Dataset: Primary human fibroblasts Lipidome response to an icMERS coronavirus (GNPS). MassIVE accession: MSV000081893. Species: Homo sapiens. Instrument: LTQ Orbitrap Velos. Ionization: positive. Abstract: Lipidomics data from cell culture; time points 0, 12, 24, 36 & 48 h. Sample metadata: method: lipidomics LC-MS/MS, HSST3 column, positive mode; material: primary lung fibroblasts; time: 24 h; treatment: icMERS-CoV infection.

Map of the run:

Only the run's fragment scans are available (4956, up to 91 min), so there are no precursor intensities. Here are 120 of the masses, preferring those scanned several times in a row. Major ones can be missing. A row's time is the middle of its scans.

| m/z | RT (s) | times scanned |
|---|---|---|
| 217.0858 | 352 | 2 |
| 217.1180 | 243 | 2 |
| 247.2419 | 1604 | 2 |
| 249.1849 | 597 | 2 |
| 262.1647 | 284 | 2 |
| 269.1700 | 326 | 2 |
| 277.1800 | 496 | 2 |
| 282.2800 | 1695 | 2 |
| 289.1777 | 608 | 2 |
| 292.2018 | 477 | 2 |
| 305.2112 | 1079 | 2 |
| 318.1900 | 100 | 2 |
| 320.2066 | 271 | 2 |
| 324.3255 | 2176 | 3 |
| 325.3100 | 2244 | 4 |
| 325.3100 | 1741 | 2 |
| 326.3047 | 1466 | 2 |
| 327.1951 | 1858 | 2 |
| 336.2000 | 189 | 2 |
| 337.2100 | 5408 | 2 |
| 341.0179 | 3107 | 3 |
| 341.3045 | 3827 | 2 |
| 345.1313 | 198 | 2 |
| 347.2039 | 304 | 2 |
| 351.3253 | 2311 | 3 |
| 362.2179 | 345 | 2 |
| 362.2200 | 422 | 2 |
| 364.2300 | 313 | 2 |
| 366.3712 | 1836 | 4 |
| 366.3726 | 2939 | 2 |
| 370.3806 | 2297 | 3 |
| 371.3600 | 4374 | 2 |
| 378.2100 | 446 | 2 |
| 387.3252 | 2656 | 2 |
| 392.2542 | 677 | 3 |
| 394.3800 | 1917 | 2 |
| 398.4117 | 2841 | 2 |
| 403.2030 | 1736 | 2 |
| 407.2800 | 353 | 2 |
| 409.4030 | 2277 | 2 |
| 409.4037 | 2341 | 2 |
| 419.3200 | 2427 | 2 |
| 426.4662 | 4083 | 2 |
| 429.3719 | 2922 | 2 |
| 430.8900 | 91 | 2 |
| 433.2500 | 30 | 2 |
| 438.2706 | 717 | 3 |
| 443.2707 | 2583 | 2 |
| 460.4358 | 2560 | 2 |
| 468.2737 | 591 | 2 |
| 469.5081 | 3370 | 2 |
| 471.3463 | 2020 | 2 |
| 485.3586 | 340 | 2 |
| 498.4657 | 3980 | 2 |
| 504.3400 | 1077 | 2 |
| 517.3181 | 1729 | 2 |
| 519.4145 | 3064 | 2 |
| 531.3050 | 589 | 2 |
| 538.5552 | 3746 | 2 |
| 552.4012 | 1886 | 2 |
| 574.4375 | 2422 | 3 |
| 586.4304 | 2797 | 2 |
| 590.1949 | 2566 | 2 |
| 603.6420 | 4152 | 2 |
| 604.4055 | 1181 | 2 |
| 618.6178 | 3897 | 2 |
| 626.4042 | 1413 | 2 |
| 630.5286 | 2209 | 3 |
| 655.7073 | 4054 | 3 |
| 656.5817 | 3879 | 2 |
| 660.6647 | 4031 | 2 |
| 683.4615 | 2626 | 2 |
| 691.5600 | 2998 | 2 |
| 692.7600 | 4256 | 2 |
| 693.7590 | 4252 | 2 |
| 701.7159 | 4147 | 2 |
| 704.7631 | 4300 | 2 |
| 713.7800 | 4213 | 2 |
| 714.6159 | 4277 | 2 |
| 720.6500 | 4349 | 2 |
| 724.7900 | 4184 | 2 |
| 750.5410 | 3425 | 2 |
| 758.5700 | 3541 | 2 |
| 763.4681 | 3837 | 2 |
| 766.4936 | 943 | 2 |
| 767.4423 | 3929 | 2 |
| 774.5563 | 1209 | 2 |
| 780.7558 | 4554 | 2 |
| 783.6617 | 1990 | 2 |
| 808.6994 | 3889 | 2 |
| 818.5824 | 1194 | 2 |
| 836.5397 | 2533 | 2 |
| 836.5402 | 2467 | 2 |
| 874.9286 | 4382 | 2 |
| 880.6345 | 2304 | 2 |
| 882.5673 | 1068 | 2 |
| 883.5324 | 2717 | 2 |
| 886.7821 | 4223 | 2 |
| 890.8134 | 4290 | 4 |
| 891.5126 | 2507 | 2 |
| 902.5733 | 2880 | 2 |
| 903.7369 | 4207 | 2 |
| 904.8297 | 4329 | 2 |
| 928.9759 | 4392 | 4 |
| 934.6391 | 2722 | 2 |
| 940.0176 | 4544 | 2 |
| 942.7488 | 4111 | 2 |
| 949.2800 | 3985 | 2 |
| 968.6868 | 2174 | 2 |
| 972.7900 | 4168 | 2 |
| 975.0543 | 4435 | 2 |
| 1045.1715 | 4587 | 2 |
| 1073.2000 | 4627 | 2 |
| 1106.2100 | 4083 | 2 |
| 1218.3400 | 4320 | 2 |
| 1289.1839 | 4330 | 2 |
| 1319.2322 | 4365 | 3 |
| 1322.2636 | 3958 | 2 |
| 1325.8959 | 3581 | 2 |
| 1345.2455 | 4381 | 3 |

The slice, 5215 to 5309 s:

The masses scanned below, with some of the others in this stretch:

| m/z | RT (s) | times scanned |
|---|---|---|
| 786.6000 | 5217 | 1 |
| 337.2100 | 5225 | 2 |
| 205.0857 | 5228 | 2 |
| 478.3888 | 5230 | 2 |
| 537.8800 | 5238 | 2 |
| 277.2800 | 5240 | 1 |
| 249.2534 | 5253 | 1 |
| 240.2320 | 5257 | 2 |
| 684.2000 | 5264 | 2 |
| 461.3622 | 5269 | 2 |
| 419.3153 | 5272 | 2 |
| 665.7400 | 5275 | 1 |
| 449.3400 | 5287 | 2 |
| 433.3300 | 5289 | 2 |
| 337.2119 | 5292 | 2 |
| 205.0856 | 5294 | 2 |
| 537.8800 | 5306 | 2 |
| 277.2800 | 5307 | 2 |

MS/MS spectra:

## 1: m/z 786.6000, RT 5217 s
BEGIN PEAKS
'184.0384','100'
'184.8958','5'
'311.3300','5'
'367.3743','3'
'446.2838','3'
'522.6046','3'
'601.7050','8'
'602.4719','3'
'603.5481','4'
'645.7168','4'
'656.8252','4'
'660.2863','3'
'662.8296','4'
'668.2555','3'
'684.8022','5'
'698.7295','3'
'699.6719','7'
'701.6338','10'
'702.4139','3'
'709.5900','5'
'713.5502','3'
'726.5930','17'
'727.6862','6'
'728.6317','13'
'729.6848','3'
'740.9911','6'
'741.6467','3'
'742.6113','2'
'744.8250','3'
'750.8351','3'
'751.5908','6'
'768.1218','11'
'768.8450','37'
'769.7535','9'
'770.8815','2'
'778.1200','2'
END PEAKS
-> Best ion formula, uncertain: C44H85NO8P+. Estimated probability 0.81. Likely class: Glycerophospholipids.
Peak formulas, by exact mass: 709.5900 C43H82O5P+ (loss of CH3NO3); 311.3300 C21H43O+; 184.0384 C11H6NO2+

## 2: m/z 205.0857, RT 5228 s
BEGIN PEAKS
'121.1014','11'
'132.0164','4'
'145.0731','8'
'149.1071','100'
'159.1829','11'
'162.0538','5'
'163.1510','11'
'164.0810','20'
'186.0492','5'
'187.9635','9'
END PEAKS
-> By mass alone: 121.1014 C9H13+. No confident formula. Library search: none.

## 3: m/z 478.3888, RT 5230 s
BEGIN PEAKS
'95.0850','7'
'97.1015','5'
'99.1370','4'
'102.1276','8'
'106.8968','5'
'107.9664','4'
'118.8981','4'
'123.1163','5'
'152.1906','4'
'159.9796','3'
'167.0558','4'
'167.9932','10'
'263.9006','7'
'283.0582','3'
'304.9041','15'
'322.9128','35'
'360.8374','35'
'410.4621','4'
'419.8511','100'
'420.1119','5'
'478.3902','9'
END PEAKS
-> Best ion formula, uncertain: C29H52NO4+. A better scan would help confirm this. Some main peaks are unassigned, so the spectrum may be mixed.

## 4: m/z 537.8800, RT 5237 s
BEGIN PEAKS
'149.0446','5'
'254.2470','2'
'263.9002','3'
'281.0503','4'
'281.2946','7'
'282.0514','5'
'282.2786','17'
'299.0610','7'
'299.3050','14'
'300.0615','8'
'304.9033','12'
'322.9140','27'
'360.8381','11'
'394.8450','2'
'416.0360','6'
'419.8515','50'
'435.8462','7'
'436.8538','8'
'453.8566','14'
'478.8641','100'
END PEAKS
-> Likely inorganic or metal-containing ion. Estimated probability 0.80.

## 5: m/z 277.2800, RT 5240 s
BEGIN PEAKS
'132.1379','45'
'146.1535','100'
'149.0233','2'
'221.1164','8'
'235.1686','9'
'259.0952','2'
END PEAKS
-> No confident formula. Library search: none.

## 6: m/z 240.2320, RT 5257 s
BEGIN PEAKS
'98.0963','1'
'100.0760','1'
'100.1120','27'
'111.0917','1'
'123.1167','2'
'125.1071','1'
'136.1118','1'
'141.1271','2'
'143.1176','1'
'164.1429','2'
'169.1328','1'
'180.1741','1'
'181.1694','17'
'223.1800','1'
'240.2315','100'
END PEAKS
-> Best ion formula, uncertain: C15H30NO+. Estimated probability 0.64.
Peak formulas, by exact mass: 240.2315 C15H30NO+ (precursor); 141.1271 C9H17O+ (loss of C6H13N); 123.1167 C9H15+; 100.1120 C6H14N+

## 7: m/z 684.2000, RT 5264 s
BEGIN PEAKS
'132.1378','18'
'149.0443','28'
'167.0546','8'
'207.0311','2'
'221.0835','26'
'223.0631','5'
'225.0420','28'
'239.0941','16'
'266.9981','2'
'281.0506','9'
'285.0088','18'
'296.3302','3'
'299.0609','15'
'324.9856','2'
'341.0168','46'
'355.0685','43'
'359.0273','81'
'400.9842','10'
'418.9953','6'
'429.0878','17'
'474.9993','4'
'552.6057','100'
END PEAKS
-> Likely siloxane background ion. Estimated probability 0.95.

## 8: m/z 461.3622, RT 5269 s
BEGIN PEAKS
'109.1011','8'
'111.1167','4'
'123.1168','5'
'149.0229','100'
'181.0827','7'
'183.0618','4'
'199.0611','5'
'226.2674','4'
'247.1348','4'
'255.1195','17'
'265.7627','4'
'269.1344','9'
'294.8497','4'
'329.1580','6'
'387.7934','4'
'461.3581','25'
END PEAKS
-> Best ion formula, uncertain: C29H49O4+. A better scan would help confirm this. Estimated probability 0.77.
Peak formulas, by exact mass: 461.3581 C29H49O4+ (precursor); 149.0229 C8H5O3+; 123.1168 C9H15+; 111.1167 C8H15+; 109.1011 C8H13+
Possible structures for C29H48O4 [M+H]+ (probability): 1-O-decyl 2-O-undecyl benzene-1,2-dicarboxylate, CCCCCCCCCCCOC(=O)c1ccccc1C(=O)OCCCCCCCCCC, p=12%; 1-O-decyl 2-O-(9-methyldecyl) benzene-1,2-dicarboxylate, CCCCCCCCCCOC(=O)c1ccccc1C(=O)OCCCCCCCCC(C)C, p=6%; 2-O-(8-methylnonyl) 1-O-undecyl benzene-1,2-dicarboxylate, CCCCCCCCCCCOC(=O)c1ccccc1C(=O)OCCCCCCCC(C)C, p=4%; 2-O-hexan-3-yl 1-O-pentadecyl benzene-1,2-dicarboxylate, CCCCCCCCCCCCCCCOC(=O)c1ccccc1C(=O)OC(CC)CCC, p=3%; 1-O-octyl 2-O-tridecyl benzene-1,2-dicarboxylate, CCCCCCCCCCCCCOC(=O)c1ccccc1C(=O)OCCCCCCCC, p=3%; something else, p=72%

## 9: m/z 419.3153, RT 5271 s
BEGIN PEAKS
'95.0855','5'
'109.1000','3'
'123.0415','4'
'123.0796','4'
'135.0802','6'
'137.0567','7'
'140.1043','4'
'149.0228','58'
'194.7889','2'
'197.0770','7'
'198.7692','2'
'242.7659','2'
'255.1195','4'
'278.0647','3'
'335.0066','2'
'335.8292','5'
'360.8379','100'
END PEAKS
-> Likely formula C26H42O4 ([M+H]+, ion C26H43O4+).

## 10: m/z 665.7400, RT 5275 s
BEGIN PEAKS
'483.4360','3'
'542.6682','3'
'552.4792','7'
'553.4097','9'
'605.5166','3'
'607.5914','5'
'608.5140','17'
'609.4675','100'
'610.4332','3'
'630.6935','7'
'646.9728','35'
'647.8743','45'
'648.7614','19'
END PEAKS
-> Likely inorganic or metal-containing ion. Estimated probability 0.65.

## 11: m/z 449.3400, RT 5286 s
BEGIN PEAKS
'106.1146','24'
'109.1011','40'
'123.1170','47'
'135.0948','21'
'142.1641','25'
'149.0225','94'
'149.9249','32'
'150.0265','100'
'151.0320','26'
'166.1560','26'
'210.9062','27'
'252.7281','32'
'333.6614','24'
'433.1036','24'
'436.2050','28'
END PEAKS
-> By mass alone: 123.1170 C9H15+, 109.1011 C8H13+. No confident formula. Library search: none.

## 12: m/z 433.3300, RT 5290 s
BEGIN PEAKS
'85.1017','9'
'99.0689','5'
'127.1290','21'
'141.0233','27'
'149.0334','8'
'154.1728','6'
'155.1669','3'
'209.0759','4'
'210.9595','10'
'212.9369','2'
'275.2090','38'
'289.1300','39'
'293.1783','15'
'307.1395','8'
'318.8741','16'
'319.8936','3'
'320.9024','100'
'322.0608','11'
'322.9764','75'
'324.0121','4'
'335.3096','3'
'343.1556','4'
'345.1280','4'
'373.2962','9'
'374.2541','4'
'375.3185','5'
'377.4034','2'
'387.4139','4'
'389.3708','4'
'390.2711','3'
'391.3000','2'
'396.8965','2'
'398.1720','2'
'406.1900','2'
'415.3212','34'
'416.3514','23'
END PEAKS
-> Best ion formula, uncertain: C27H45O4+. Some main peaks are unassigned, so the spectrum may be mixed.

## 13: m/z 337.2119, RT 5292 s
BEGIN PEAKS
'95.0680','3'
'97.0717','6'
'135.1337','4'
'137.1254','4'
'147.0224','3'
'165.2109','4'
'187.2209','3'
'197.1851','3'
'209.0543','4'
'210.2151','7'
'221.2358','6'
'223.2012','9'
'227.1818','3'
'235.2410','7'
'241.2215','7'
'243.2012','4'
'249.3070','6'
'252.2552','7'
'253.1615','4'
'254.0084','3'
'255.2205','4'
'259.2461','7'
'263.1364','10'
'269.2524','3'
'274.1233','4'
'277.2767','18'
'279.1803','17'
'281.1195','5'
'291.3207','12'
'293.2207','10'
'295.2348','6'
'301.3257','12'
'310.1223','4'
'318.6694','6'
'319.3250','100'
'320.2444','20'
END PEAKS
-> Composition C18H29N2O4+; not identified further. A better scan would help confirm this. Some main peaks are unassigned, so the spectrum may be mixed.

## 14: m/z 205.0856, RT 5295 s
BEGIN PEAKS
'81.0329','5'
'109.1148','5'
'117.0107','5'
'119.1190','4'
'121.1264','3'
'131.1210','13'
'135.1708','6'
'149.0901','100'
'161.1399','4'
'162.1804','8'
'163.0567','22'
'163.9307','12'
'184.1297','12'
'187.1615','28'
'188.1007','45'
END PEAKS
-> Best ion formula, uncertain: C12H13O3+. A better scan would help confirm this. Some main peaks are unassigned, so the spectrum may be mixed.

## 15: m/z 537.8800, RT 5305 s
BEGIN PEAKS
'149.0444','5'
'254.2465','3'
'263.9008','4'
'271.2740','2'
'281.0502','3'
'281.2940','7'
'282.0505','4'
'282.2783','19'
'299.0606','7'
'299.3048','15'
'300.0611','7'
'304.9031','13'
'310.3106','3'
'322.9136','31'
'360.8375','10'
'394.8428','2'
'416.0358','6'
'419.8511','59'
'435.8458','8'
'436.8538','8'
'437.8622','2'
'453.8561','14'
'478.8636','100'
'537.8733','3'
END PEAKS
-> Likely inorganic or metal-containing ion. Estimated probability 0.80.

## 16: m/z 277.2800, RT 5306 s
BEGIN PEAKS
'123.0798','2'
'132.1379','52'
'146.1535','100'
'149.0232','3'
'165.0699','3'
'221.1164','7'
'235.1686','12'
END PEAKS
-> No confident formula. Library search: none.

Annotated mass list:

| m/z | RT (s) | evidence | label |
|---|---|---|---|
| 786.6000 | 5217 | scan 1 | tentatively C44H85NO8P+ |
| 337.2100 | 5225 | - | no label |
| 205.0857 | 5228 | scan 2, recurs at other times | no label (perhaps background, or a peak's tail) |
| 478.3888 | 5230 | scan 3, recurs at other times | tentatively C29H52NO4+ (the spectrum may be mixed) (perhaps background, or a peak's tail) |
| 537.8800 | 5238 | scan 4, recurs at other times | probably an inorganic or metal-containing ion (perhaps background, or a peak's tail) |
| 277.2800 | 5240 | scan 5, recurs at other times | no label (perhaps background, or a peak's tail) |
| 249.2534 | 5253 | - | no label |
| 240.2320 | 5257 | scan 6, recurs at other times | tentatively C15H30NO+ (perhaps background, or a peak's tail) |
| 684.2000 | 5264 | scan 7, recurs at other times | probably a siloxane background ion (perhaps background, or a peak's tail) |
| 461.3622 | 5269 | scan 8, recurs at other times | tentatively C29H49O4+ (perhaps background, or a peak's tail) |
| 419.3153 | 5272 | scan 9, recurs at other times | probably C26H42O4 [M+H]+ (perhaps background, or a peak's tail) |
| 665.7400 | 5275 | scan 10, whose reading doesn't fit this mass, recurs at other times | no label (perhaps background, or a peak's tail) |
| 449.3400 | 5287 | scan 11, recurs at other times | no label (perhaps background, or a peak's tail) |
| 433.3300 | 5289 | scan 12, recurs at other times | tentatively C27H45O4+ (the spectrum may be mixed) (perhaps background, or a peak's tail) |
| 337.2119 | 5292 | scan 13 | probably C18H29N2O4+ (the spectrum may be mixed) |
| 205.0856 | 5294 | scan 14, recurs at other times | tentatively C12H13O3+ (the spectrum may be mixed) (perhaps background, or a peak's tail) |
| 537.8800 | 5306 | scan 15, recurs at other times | probably an inorganic or metal-containing ion (perhaps background, or a peak's tail) |
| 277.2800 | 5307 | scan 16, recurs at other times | no label (perhaps background, or a peak's tail) |